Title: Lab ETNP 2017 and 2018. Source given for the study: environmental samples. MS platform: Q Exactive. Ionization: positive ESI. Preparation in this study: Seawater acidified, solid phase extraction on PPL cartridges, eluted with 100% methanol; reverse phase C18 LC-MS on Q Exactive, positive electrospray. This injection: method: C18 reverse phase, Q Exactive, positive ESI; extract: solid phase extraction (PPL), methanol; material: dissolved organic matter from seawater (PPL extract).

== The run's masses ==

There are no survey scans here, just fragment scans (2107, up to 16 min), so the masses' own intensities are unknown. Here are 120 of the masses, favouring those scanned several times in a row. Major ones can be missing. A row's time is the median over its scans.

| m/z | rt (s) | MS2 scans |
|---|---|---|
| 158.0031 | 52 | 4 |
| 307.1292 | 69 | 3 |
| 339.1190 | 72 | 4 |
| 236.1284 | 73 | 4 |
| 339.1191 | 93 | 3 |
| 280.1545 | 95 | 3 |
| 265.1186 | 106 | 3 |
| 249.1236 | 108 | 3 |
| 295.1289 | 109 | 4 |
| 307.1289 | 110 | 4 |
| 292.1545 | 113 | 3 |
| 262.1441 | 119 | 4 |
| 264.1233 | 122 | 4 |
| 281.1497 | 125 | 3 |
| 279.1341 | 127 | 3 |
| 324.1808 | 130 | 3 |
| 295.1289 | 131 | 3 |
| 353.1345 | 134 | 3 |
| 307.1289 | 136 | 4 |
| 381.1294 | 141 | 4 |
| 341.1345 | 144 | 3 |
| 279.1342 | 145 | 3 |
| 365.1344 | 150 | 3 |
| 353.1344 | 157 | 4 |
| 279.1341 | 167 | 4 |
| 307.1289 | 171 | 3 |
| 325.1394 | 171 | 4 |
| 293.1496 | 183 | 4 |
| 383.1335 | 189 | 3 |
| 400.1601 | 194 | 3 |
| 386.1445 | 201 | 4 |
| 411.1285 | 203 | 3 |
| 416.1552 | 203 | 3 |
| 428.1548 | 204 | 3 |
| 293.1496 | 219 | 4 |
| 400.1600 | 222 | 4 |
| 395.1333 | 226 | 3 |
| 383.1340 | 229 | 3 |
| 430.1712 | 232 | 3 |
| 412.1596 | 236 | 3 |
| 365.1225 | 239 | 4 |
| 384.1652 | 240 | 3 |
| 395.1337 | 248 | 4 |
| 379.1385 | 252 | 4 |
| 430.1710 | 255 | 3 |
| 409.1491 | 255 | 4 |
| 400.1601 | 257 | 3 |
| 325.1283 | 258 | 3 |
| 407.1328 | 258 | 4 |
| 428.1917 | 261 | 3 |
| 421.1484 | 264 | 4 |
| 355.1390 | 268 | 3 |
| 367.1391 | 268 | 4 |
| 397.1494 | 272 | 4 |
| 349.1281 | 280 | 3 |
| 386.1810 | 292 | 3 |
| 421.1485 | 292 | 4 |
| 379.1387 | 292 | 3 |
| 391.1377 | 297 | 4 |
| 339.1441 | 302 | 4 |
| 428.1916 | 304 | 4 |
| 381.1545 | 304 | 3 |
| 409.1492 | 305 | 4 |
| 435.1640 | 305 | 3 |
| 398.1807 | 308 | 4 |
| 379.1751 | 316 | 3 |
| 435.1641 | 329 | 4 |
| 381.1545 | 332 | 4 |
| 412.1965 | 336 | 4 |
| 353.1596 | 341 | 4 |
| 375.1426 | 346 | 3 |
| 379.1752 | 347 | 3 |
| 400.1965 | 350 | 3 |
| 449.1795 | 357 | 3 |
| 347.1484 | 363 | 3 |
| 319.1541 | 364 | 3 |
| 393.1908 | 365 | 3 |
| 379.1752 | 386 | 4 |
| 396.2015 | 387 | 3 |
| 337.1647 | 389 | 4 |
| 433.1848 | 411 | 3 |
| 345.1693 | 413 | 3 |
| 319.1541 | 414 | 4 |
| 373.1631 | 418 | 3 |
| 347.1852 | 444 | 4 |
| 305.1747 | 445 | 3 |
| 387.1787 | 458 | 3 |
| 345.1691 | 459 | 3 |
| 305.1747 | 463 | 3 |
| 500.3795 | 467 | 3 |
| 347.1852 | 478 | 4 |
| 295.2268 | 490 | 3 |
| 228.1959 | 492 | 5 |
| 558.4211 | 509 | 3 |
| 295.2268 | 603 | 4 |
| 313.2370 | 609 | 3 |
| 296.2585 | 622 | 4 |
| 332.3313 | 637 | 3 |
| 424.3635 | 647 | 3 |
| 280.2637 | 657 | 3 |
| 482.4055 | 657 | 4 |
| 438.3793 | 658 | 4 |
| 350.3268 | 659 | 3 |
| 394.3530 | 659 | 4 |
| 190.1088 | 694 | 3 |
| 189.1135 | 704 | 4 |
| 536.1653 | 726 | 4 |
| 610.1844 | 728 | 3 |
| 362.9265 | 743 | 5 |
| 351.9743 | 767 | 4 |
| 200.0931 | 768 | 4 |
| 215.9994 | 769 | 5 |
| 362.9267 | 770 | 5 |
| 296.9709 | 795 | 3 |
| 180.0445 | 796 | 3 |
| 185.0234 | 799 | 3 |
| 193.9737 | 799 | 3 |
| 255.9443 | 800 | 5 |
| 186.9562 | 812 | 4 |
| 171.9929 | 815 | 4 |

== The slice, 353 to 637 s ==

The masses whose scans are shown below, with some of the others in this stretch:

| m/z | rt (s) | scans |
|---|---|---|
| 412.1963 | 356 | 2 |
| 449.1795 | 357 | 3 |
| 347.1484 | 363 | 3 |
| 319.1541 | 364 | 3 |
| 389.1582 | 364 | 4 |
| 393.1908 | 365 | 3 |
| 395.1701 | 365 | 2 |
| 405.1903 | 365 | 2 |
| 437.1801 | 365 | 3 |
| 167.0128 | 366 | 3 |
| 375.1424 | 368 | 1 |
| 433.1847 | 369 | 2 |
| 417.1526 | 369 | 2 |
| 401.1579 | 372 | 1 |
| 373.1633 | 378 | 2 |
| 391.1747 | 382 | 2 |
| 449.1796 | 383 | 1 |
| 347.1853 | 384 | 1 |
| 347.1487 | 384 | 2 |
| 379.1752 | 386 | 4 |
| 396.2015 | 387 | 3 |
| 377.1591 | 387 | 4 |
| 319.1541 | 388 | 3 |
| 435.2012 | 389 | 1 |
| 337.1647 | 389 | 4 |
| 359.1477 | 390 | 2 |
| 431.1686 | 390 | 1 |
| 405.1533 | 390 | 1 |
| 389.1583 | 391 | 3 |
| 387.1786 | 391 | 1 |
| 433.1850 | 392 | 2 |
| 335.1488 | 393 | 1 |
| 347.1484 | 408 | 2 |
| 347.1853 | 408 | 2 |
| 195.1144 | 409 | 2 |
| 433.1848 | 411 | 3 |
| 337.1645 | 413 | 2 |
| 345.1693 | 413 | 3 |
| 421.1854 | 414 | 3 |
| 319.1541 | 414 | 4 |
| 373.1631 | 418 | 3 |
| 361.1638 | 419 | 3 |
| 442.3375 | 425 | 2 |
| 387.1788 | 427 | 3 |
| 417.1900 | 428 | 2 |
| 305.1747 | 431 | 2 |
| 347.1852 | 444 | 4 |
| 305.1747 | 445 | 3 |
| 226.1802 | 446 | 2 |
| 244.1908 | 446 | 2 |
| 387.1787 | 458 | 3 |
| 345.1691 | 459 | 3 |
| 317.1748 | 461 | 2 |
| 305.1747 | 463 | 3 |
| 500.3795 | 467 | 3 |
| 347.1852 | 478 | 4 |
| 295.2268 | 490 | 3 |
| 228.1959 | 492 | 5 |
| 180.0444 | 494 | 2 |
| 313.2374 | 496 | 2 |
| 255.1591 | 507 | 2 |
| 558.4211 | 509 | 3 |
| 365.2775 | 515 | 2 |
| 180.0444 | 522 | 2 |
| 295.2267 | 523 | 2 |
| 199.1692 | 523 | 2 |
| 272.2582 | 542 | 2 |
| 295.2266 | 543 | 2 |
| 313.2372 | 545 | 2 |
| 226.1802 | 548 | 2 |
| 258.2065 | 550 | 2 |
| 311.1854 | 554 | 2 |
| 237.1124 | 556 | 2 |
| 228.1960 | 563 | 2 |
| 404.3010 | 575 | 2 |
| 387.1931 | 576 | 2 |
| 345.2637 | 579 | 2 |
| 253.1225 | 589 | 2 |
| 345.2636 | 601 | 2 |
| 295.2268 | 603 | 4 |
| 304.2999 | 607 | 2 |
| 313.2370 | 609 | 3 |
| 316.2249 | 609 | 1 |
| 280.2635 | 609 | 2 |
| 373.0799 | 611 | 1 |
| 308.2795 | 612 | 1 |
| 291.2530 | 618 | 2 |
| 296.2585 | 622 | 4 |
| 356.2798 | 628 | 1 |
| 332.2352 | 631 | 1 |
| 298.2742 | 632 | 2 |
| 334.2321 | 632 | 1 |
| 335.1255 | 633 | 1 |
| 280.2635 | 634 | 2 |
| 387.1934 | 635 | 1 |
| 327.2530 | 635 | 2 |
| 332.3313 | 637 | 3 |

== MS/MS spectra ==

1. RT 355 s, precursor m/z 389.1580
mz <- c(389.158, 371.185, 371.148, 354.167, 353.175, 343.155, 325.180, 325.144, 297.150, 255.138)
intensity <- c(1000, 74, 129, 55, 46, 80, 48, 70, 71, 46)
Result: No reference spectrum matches. No confident formula. Losses from the precursor: H2O to 371.148.

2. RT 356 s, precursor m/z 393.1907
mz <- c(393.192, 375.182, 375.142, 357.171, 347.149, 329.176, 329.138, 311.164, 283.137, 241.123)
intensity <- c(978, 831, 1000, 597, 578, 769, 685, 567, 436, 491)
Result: Ion C21H29O7+, likely [M+H]+ of C21H28O7; structure open.
Assigned peaks: m/z 241.123 C16H17O2+ | m/z 311.164 C20H23O3+ | m/z 329.138 C19H21O5+ | m/z 329.176 C20H25O4+ | m/z 347.149 C19H23O6+ | m/z 357.171 C21H25O5+ | m/z 375.182 C21H27O6+ | m/z 393.192 precursor

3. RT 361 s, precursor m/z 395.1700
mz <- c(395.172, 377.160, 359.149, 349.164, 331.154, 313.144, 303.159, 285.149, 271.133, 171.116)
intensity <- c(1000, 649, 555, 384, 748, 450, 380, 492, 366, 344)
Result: Ion C20H27O8+, likely [M+H]+ of C20H26O8; structure open.
Assigned peaks: m/z 171.116 C13H15+ | m/z 271.133 C17H19O3+ | m/z 285.149 C18H21O3+ | m/z 303.159 C18H23O4+ | m/z 313.144 C19H21O4+ | m/z 331.154 C19H23O5+ | m/z 349.164 C19H25O6+ | m/z 359.149 C20H23O6+ | m/z 377.160 C20H25O7+ | m/z 395.172 precursor

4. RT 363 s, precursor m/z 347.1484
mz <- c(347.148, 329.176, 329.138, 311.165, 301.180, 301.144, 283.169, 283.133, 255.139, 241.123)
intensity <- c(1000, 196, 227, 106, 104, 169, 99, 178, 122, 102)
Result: Ion C19H23O6+, likely [M+H]+ of C19H22O6; structure open.
Assigned peaks: m/z 241.123 C16H17O2+ | m/z 255.139 C17H19O2+ | m/z 283.133 C18H19O3+ | m/z 301.144 C18H21O4+ | m/z 329.138 C19H21O5+ | m/z 347.148 precursor
Ranked candidates for C19H22O6 [M+H]+: Gibberellic acid, C=C1CC23CC1(O)CCC2C12C=CC(O)C(C)(C(=O)O1)C2C3C(=O)O: 0.17 | Ponalactone A, CC(C)C1OC(=O)C=C2C1=CC1OC(=O)C3(C)C(O)C4OC4C2(C)C13: 0.06 | something else: 0.77

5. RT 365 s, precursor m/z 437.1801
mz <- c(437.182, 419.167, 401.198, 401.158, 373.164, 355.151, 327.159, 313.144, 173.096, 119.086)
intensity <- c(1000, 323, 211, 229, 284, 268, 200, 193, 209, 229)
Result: Ion C22H29O9+, likely [M+H]+ of C22H28O9; structure open. This scan alone may not settle the call.
Assigned peaks: m/z 119.086 C9H11+ | m/z 173.096 C12H13O+ | m/z 313.144 C19H21O4+ | m/z 327.159 C20H23O4+ | m/z 373.164 C21H25O6+ | m/z 437.182 precursor

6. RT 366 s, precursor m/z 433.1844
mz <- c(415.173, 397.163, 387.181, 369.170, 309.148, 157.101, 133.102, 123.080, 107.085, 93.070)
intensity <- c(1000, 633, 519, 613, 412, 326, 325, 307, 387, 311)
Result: Ion C23H29O8+, likely [M+H]+ of C23H28O8; structure open.
Assigned peaks: m/z 93.070 C7H9+ | m/z 107.085 C8H11+ | m/z 123.080 C8H11O+ | m/z 133.102 C10H13+ | m/z 157.101 C12H13+ | m/z 309.148 C20H21O3+ | m/z 369.170 C22H25O5+ | m/z 387.181 C22H27O6+

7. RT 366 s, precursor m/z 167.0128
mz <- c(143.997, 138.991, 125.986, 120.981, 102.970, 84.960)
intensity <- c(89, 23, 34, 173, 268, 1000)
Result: Likely inorganic or metal-containing ion.

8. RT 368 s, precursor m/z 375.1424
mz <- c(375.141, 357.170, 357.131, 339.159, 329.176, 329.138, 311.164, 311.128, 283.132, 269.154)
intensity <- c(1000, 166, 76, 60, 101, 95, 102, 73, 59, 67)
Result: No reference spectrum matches. No confident formula. Losses from the precursor: H2O to 357.131, CH2O2 to 329.138.

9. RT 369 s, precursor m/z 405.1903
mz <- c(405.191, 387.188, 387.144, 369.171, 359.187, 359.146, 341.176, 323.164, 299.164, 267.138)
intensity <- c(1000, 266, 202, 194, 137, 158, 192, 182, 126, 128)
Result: Ion C22H29O7+, likely [M+H]+ of C22H28O7; structure open.
Assigned peaks: m/z 267.138 C18H19O2+ | m/z 299.164 C19H23O3+ | m/z 323.164 C21H23O3+ | m/z 341.176 C21H25O4+ | m/z 369.171 C22H25O5+ | m/z 405.191 precursor

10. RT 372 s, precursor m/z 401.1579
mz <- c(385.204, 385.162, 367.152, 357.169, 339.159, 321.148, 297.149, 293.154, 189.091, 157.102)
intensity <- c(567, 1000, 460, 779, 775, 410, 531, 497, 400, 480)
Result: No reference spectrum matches. No confident formula. Losses from the precursor: CO2 to 357.169. Fragments with one fitting formula: 157.102 C12H13+.

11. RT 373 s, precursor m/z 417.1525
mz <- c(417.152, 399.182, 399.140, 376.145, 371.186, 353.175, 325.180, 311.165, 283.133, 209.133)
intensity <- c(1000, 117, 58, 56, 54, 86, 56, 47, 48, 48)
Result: Comes out with scan 3, and the two masses fit one molecule, C20H26O8, as [M+H]+ there and [M+Na]+ here. So this ion is probably C20H26NaO8+.
Assigned peaks: m/z 209.133 C16H17+ | m/z 283.133 C18H19O3+ | m/z 417.152 precursor

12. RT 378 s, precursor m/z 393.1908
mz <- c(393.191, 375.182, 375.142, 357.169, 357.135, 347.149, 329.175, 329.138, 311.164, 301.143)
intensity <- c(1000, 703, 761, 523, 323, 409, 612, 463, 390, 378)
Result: Ion C21H29O7+, likely [M+H]+ of C21H28O7; structure open. Likely class: Prenol lipids.
Assigned peaks: m/z 301.143 C18H21O4+ | m/z 311.164 C20H23O3+ | m/z 329.138 C19H21O5+ | m/z 329.175 C20H25O4+ | m/z 347.149 C19H23O6+ | m/z 357.169 C21H25O5+ | m/z 393.191 precursor

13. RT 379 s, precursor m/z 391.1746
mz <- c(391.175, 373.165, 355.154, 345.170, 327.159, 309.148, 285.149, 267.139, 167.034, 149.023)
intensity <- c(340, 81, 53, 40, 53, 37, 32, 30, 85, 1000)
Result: Ion C21H27O7+, likely [M+H]+ of C21H26O7; structure open.
Assigned peaks: m/z 149.023 C8H5O3+ | m/z 167.034 C8H7O4+ | m/z 327.159 C20H23O4+ | m/z 345.170 C20H25O5+ | m/z 355.154 C21H23O5+ | m/z 373.165 C21H25O6+ | m/z 391.175 precursor
Ranked candidates for C21H26O7 [M+H]+: Salvinorin B, COC(=O)C1CC(O)C(=O)C2C1(C)CCC1C(=O)OC(c3ccoc3)CC12C: 0.24 | C=C1CC23CC1(O)CCC2C12C=COC(O1)C(C)(C(=O)OC)C2C3C(=O)OC: 0.10 | CCOC(=O)C1CC(O)CC2C1C1CC3(OC(c4ccoc4)CC23C)C(=O)O1: 0.06 | something else: 0.60

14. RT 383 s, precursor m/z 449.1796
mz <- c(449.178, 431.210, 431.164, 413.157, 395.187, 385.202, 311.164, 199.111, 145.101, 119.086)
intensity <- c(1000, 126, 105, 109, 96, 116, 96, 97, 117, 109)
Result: Best ion formula, uncertain: C23H29O9+. This scan alone may not settle the call.
Assigned peaks: m/z 119.086 C9H11+ | m/z 145.101 C11H13+ | m/z 199.111 C14H15O+ | m/z 311.164 C20H23O3+ | m/z 449.178 precursor

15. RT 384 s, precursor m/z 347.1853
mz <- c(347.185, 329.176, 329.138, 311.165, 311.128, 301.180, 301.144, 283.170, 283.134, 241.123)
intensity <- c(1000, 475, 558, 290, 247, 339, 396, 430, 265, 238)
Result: Ion formula C20H27O5+; adduct and structure open.
Assigned peaks: m/z 241.123 C16H17O2+ | m/z 283.134 C18H19O3+ | m/z 283.170 C19H23O2+ | m/z 301.144 C18H21O4+ | m/z 301.180 C19H25O3+ | m/z 311.165 C20H23O3+ | m/z 329.176 C20H25O4+ | m/z 347.185 precursor

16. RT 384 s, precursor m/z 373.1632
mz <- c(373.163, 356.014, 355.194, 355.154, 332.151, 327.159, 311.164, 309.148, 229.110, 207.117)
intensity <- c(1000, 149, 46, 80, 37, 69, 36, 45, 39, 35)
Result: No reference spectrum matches. No confident formula. Losses from the precursor: CH2O2 to 327.159, CH2O2 + H2O to 309.148.

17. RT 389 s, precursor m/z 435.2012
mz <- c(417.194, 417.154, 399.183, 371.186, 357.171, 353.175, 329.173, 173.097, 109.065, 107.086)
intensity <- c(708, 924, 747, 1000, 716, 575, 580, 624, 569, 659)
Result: Best ion formula, uncertain: C23H31O8+.
Assigned peaks: m/z 107.086 C8H11+ | m/z 109.065 C7H9O+ | m/z 173.097 C12H13O+ | m/z 353.175 C22H25O4+ | m/z 357.171 C21H25O5+ | m/z 371.186 C22H27O5+

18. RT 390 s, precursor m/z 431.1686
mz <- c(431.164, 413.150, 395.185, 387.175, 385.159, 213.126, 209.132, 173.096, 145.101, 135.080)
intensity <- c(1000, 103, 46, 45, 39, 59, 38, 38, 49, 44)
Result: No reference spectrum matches. No confident formula. Fragments with one fitting formula: 145.101 C11H13+.

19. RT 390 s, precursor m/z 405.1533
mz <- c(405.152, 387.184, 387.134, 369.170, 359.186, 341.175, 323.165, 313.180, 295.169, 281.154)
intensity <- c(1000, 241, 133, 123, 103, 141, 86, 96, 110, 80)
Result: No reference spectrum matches. No confident formula.

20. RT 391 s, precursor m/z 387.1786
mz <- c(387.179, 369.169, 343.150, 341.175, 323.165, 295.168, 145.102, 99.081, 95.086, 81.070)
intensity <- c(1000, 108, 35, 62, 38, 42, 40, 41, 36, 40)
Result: Best ion formula, uncertain: C20H28NaO6+. Another ion of the same compound would help confirm this.
Assigned peaks: m/z 81.070 C6H9+ | m/z 95.086 C7H11+ | m/z 99.081 C6H11O+ | m/z 145.102 C11H13+ | m/z 295.168 C18H24NaO2+ | m/z 387.179 precursor

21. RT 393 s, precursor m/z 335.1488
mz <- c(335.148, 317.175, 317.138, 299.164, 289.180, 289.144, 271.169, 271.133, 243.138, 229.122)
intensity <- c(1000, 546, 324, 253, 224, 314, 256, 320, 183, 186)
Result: Ion C18H23O6+, likely [M+H]+ of C18H22O6; structure open.
Assigned peaks: m/z 229.122 C15H17O2+ | m/z 243.138 C16H19O2+ | m/z 271.133 C17H19O3+ | m/z 289.144 C17H21O4+ | m/z 317.138 C18H21O5+ | m/z 335.148 precursor

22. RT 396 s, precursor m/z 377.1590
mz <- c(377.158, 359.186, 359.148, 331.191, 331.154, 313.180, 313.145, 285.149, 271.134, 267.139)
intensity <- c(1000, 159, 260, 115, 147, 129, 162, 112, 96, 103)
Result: Ion formula C20H25O7+; adduct and structure open.
Assigned peaks: m/z 267.139 C18H19O2+ | m/z 271.134 C17H19O3+ | m/z 285.149 C18H21O3+ | m/z 313.145 C19H21O4+ | m/z 331.154 C19H23O5+ | m/z 377.158 precursor

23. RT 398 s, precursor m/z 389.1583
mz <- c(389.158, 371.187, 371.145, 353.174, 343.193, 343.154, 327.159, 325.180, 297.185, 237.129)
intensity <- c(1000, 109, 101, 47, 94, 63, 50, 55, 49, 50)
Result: Best ion formula, uncertain: C19H26NaO7+.

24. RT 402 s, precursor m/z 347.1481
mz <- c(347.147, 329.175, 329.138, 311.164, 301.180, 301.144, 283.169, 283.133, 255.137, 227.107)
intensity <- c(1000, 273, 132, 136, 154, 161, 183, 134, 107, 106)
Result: Ion C19H23O6+, likely [M+H]+ of C19H22O6; structure open.
Assigned peaks: m/z 227.107 C15H15O2+ | m/z 255.137 C17H19O2+ | m/z 283.133 C18H19O3+ | m/z 301.144 C18H21O4+ | m/z 329.138 C19H21O5+ | m/z 347.147 precursor

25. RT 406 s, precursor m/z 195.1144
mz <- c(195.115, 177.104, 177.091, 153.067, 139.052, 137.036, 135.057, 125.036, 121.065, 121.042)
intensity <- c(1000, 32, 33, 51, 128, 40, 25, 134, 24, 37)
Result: [M+H]+ of C8H19O3P; a weak lead is Octylphosphonic acid, CCCCCCCCP(=O)(O)O or something close to it. Likely class: Organic phosphonic acids and derivatives.
Assigned peaks: m/z 125.036 C3H10O3P+ | m/z 137.036 C4H10O3P+ | m/z 139.052 C4H12O3P+ | m/z 153.067 C5H14O3P+ | m/z 195.115 precursor
Ranked candidates for C8H19O3P [M+H]+: Octylphosphonic acid, CCCCCCCCP(=O)(O)O: 0.35 | something else: 0.65

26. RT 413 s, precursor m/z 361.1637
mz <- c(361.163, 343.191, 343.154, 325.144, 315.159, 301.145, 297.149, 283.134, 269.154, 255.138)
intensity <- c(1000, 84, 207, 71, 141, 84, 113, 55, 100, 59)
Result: Ion C20H25O6+, likely [M+H]+ of C20H24O6; structure open.
Assigned peaks: m/z 255.138 C17H19O2+ | m/z 269.154 C18H21O2+ | m/z 283.134 C18H19O3+ | m/z 297.149 C19H21O3+ | m/z 301.145 C18H21O4+ | m/z 315.159 C19H23O4+ | m/z 325.144 C20H21O4+ | m/z 343.154 C20H23O5+ | m/z 361.163 precursor

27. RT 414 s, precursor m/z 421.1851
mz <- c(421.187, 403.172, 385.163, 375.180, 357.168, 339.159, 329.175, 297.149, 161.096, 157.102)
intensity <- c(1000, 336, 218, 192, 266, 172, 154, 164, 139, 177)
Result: Ion C22H29O8+, likely [M+H]+ of C22H28O8; structure open. This scan alone may not settle the call.
Assigned peaks: m/z 157.102 C12H13+ | m/z 161.096 C11H13O+ | m/z 297.149 C19H21O3+ | m/z 329.175 C20H25O4+ | m/z 339.159 C21H23O4+ | m/z 375.180 C21H27O6+ | m/z 421.187 precursor

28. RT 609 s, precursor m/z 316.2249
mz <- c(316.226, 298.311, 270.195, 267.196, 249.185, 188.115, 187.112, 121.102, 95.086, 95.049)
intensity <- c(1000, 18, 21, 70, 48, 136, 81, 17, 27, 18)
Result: Ion formula C18H31NNaO2+; adduct and structure open. Another ion of the same compound would help confirm this.

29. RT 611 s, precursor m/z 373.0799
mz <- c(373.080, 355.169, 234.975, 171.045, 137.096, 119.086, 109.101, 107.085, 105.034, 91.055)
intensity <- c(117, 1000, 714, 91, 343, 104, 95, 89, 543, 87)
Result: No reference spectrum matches. No confident formula. Fragments with one fitting formula: 137.096 C9H13O+, 119.086 C9H11+, 109.101 C8H13+, 107.085 C8H11+, 91.055 C7H7+.

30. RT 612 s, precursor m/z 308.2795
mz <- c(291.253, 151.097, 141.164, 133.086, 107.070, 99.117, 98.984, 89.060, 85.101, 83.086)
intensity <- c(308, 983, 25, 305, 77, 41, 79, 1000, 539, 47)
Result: [M+NH4]+ of C16H34O4; a weak lead is 2-[2-(2-decoxyethoxy)ethoxy]ethanol, CCCCCCCCCCOCCOCCOCCO or something close to it. Likely class: Organooxygen compounds.
Assigned peaks: m/z 83.086 C6H11+ | m/z 85.101 C6H13+ | m/z 99.117 C7H15+ | m/z 107.070 C4H11O3+ | m/z 151.097 C6H15O4+ | m/z 291.253 C16H35O4+

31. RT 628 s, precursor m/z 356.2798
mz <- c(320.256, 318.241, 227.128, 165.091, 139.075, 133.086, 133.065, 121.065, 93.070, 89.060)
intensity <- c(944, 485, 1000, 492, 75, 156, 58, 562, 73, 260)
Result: [M+NH4]+ of C20H34O4; best candidate, uncertain: CC(C)(C)CC(C)(C)c1ccc(OCCOCCOCCO)cc1.
Assigned peaks: m/z 93.070 C7H9+ | m/z 121.065 C8H9O+ | m/z 133.065 C9H9O+ | m/z 139.075 C8H11O2+ | m/z 165.091 C10H13O2+ | m/z 227.128 C12H19O4+
Ranked candidates for C20H34O4 [M+NH4]+: CC(C)(C)CC(C)(C)c1ccc(OCCOCCOCCO)cc1: 0.69 | CCCCCC(C)(C)c1ccc(OCCOCCOCCO)cc1: 0.03 | something else: 0.28

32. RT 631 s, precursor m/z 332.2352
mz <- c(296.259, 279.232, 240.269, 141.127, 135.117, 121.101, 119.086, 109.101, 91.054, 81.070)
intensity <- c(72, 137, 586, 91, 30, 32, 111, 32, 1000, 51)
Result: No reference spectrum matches. Formula candidates: C17H35NO3P+ 0.16. Fragments with one fitting formula: 141.127 C9H17O+, 119.086 C9H11+, 91.054 C7H7+, 81.070 C6H9+. Commonly read as 91.054 (benzyl or tropylium), though other structures fit.

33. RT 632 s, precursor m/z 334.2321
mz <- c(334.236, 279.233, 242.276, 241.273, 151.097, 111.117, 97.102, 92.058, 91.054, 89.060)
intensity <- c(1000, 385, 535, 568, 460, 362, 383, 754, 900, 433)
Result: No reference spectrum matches. No confident formula. Fragments with one fitting formula: 151.097 C6H15O4+, 111.117 C8H15+, 97.102 C7H13+, 91.054 C7H7+, 89.060 C4H9O2+. Commonly read as 91.054 (benzyl or tropylium), 89.060 (polyethylene glycol unit), though other structures fit.

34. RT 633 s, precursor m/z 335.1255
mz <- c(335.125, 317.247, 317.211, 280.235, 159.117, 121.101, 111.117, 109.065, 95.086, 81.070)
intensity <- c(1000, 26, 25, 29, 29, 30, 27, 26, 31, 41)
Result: Likely Benzyl butyl phthalate, CCCCOC(=O)c1ccccc1C(=O)OCc1ccccc1 or a close isomer (C19H20O4, [M+Na]+). Likely class: Benzene and substituted derivatives. Another ion of the same compound would help confirm this.
Assigned peaks: m/z 81.070 C6H9+ | m/z 95.086 C7H11+ | m/z 109.065 C7H9O+ | m/z 111.117 C8H15+ | m/z 121.101 C9H13+ | m/z 159.117 C12H15+ | m/z 335.125 precursor

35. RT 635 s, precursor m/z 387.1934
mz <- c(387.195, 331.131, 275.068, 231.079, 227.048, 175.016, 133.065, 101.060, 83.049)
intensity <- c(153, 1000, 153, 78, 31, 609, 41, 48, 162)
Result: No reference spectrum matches. Formula candidates: C19H32O6P+ 0.54. If C19H32O6P+: assigned ions: 331.131 C15H24O6P+, 275.068 C11H16O6P+, 231.079 C10H16O4P+, 175.016 C6H8O4P+, 133.065 C9H9O+, 101.060 C5H9O2+, 83.049 C5H7O+. Losses from the precursor: C4H8 to 331.131.

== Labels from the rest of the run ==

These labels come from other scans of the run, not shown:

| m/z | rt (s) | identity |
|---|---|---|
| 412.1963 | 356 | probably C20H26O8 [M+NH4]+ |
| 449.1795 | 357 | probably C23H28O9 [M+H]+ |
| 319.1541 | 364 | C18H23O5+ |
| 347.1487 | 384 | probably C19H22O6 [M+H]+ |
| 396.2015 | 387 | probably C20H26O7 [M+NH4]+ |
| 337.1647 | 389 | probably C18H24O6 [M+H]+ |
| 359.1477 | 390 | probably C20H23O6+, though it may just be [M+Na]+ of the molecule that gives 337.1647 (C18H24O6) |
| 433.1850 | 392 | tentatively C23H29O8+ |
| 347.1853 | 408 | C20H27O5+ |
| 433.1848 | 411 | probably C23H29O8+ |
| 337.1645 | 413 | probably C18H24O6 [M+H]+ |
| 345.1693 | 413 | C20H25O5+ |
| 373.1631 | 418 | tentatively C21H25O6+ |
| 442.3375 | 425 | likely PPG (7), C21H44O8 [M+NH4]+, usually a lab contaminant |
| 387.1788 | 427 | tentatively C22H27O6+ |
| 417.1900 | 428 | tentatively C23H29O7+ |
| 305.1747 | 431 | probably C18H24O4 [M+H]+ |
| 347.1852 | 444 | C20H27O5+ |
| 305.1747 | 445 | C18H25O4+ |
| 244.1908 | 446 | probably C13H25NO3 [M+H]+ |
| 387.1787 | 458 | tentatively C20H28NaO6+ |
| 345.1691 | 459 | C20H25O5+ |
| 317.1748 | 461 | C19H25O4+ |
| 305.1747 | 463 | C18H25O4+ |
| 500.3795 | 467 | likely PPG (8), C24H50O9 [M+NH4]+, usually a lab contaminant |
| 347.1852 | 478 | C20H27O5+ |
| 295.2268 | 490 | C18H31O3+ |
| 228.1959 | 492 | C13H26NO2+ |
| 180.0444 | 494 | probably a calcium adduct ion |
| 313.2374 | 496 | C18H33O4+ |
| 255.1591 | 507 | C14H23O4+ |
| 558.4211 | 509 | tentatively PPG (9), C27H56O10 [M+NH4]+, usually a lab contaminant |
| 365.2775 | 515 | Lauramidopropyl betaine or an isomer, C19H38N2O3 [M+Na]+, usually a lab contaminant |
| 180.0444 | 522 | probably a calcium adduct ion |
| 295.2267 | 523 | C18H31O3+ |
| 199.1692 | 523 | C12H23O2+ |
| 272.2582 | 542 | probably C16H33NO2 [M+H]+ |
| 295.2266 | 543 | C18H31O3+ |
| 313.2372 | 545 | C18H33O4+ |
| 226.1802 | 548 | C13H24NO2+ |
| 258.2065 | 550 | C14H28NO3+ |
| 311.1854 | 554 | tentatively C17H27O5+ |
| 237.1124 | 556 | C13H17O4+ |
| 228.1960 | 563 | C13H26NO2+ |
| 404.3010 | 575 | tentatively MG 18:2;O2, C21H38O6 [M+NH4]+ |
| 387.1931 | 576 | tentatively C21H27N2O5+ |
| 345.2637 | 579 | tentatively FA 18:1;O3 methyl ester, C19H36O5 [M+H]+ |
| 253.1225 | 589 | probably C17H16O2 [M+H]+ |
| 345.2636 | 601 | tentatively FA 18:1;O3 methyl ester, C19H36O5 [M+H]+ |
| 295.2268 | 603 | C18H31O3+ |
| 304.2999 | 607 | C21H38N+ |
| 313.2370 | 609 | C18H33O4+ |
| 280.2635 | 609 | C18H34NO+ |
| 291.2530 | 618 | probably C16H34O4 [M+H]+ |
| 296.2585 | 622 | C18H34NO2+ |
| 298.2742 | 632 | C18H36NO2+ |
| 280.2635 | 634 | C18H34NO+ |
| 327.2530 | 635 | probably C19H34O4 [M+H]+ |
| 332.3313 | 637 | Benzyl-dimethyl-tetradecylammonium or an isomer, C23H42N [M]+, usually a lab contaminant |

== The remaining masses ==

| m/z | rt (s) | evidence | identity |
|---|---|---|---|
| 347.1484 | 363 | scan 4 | probably C19H22O6 [M+H]+ |
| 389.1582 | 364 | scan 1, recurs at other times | not assigned (perhaps background, or a peak's tail) |
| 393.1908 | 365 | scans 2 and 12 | probably C21H28O7 [M+H]+ |
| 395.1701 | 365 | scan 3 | probably C20H26O8 [M+H]+ |
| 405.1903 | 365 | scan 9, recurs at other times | probably C22H28O7 [M+H]+ (perhaps background, or a peak's tail) |
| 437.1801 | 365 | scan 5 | probably C22H28O9 [M+H]+ |
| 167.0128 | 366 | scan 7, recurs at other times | probably an inorganic or metal-containing ion (perhaps background, or a peak's tail) |
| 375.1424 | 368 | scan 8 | not assigned |
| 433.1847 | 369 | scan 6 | probably C23H28O8 [M+H]+ |
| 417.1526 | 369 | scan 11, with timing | probably [M+Na]+ of the molecule that gives 395.1701 (C20H26O8) |
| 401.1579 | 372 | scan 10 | not assigned |
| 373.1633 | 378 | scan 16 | not assigned |
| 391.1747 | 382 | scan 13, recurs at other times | probably C21H26O7 [M+H]+ (perhaps background, or a peak's tail) |
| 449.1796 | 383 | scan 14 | tentatively C23H29O9+ |
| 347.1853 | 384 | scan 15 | C20H27O5+ |
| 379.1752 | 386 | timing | probably [M+H]+ of the molecule that gives 396.2015 (C20H26O7) |
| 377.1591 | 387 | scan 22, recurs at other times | C20H25O7+ (perhaps background, or a peak's tail) |
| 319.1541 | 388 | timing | probably [M+H-H2O]+ of the molecule that gives 337.1647 (C18H24O6) |
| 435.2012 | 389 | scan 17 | tentatively C23H31O8+ |
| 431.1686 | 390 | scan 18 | not assigned |
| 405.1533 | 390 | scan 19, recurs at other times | not assigned (perhaps background, or a peak's tail) |
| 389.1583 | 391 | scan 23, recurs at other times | tentatively C19H26NaO7+ (perhaps background, or a peak's tail) |
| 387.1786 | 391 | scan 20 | tentatively C20H28NaO6+ |
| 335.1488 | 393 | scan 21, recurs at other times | probably C18H22O6 [M+H]+ (perhaps background, or a peak's tail) |
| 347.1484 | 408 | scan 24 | probably C19H22O6 [M+H]+ |
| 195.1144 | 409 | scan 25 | tentatively Octylphosphonic acid or an isomer, C8H19O3P [M+H]+, usually a lab contaminant |
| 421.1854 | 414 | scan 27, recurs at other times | probably C22H28O8 [M+H]+ (perhaps background, or a peak's tail) |
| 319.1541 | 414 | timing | probably [M+H-H2O]+ of the molecule that gives 337.1645 (C18H24O6) |
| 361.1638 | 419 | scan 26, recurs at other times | probably C20H24O6 [M+H]+ (perhaps background, or a peak's tail) |
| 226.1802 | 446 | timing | probably [M+H-H2O]+ of the molecule that gives 244.1908 (C13H25NO3) |
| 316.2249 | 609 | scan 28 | probably C18H31NNaO2+ |
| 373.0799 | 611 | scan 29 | not assigned |
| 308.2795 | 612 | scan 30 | tentatively 2-[2-(2-decoxyethoxy)ethoxy]ethanol or an isomer, C16H34O4 [M+NH4]+, usually a lab contaminant |
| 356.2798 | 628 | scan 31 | tentatively CC(C)(C)CC(C)(C)c1ccc(OCCOCCOCCO)cc1, C20H34O4 [M+NH4]+, usually a lab contaminant |
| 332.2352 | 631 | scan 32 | not assigned |
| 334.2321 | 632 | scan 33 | not assigned |
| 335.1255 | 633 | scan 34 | likely Benzyl butyl phthalate or an isomer, C19H20O4 [M+Na]+, usually a lab contaminant |
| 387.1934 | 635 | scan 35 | not assigned |

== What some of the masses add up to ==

- At 365 s, 2 masses probably come from one molecule, C20H26O8: 395.1701 [M+H]+ and 417.1526 [M+Na]+.
- At 387 s, 2 masses probably come from one molecule, C20H26O7: 396.2015 [M+NH4]+ and 379.1752 [M+H]+.
- At 389 s, 2 masses probably come from one molecule, C18H24O6: 337.1647 [M+H]+ and 319.1541 [M+H-H2O]+.
- At 413 s, 2 masses probably come from one molecule, C18H24O6: 337.1645 [M+H]+ and 319.1541 [M+H-H2O]+.
- At 446 s, 2 masses probably come from one molecule, C13H25NO3: 244.1908 [M+H]+ and 226.1802 [M+H-H2O]+.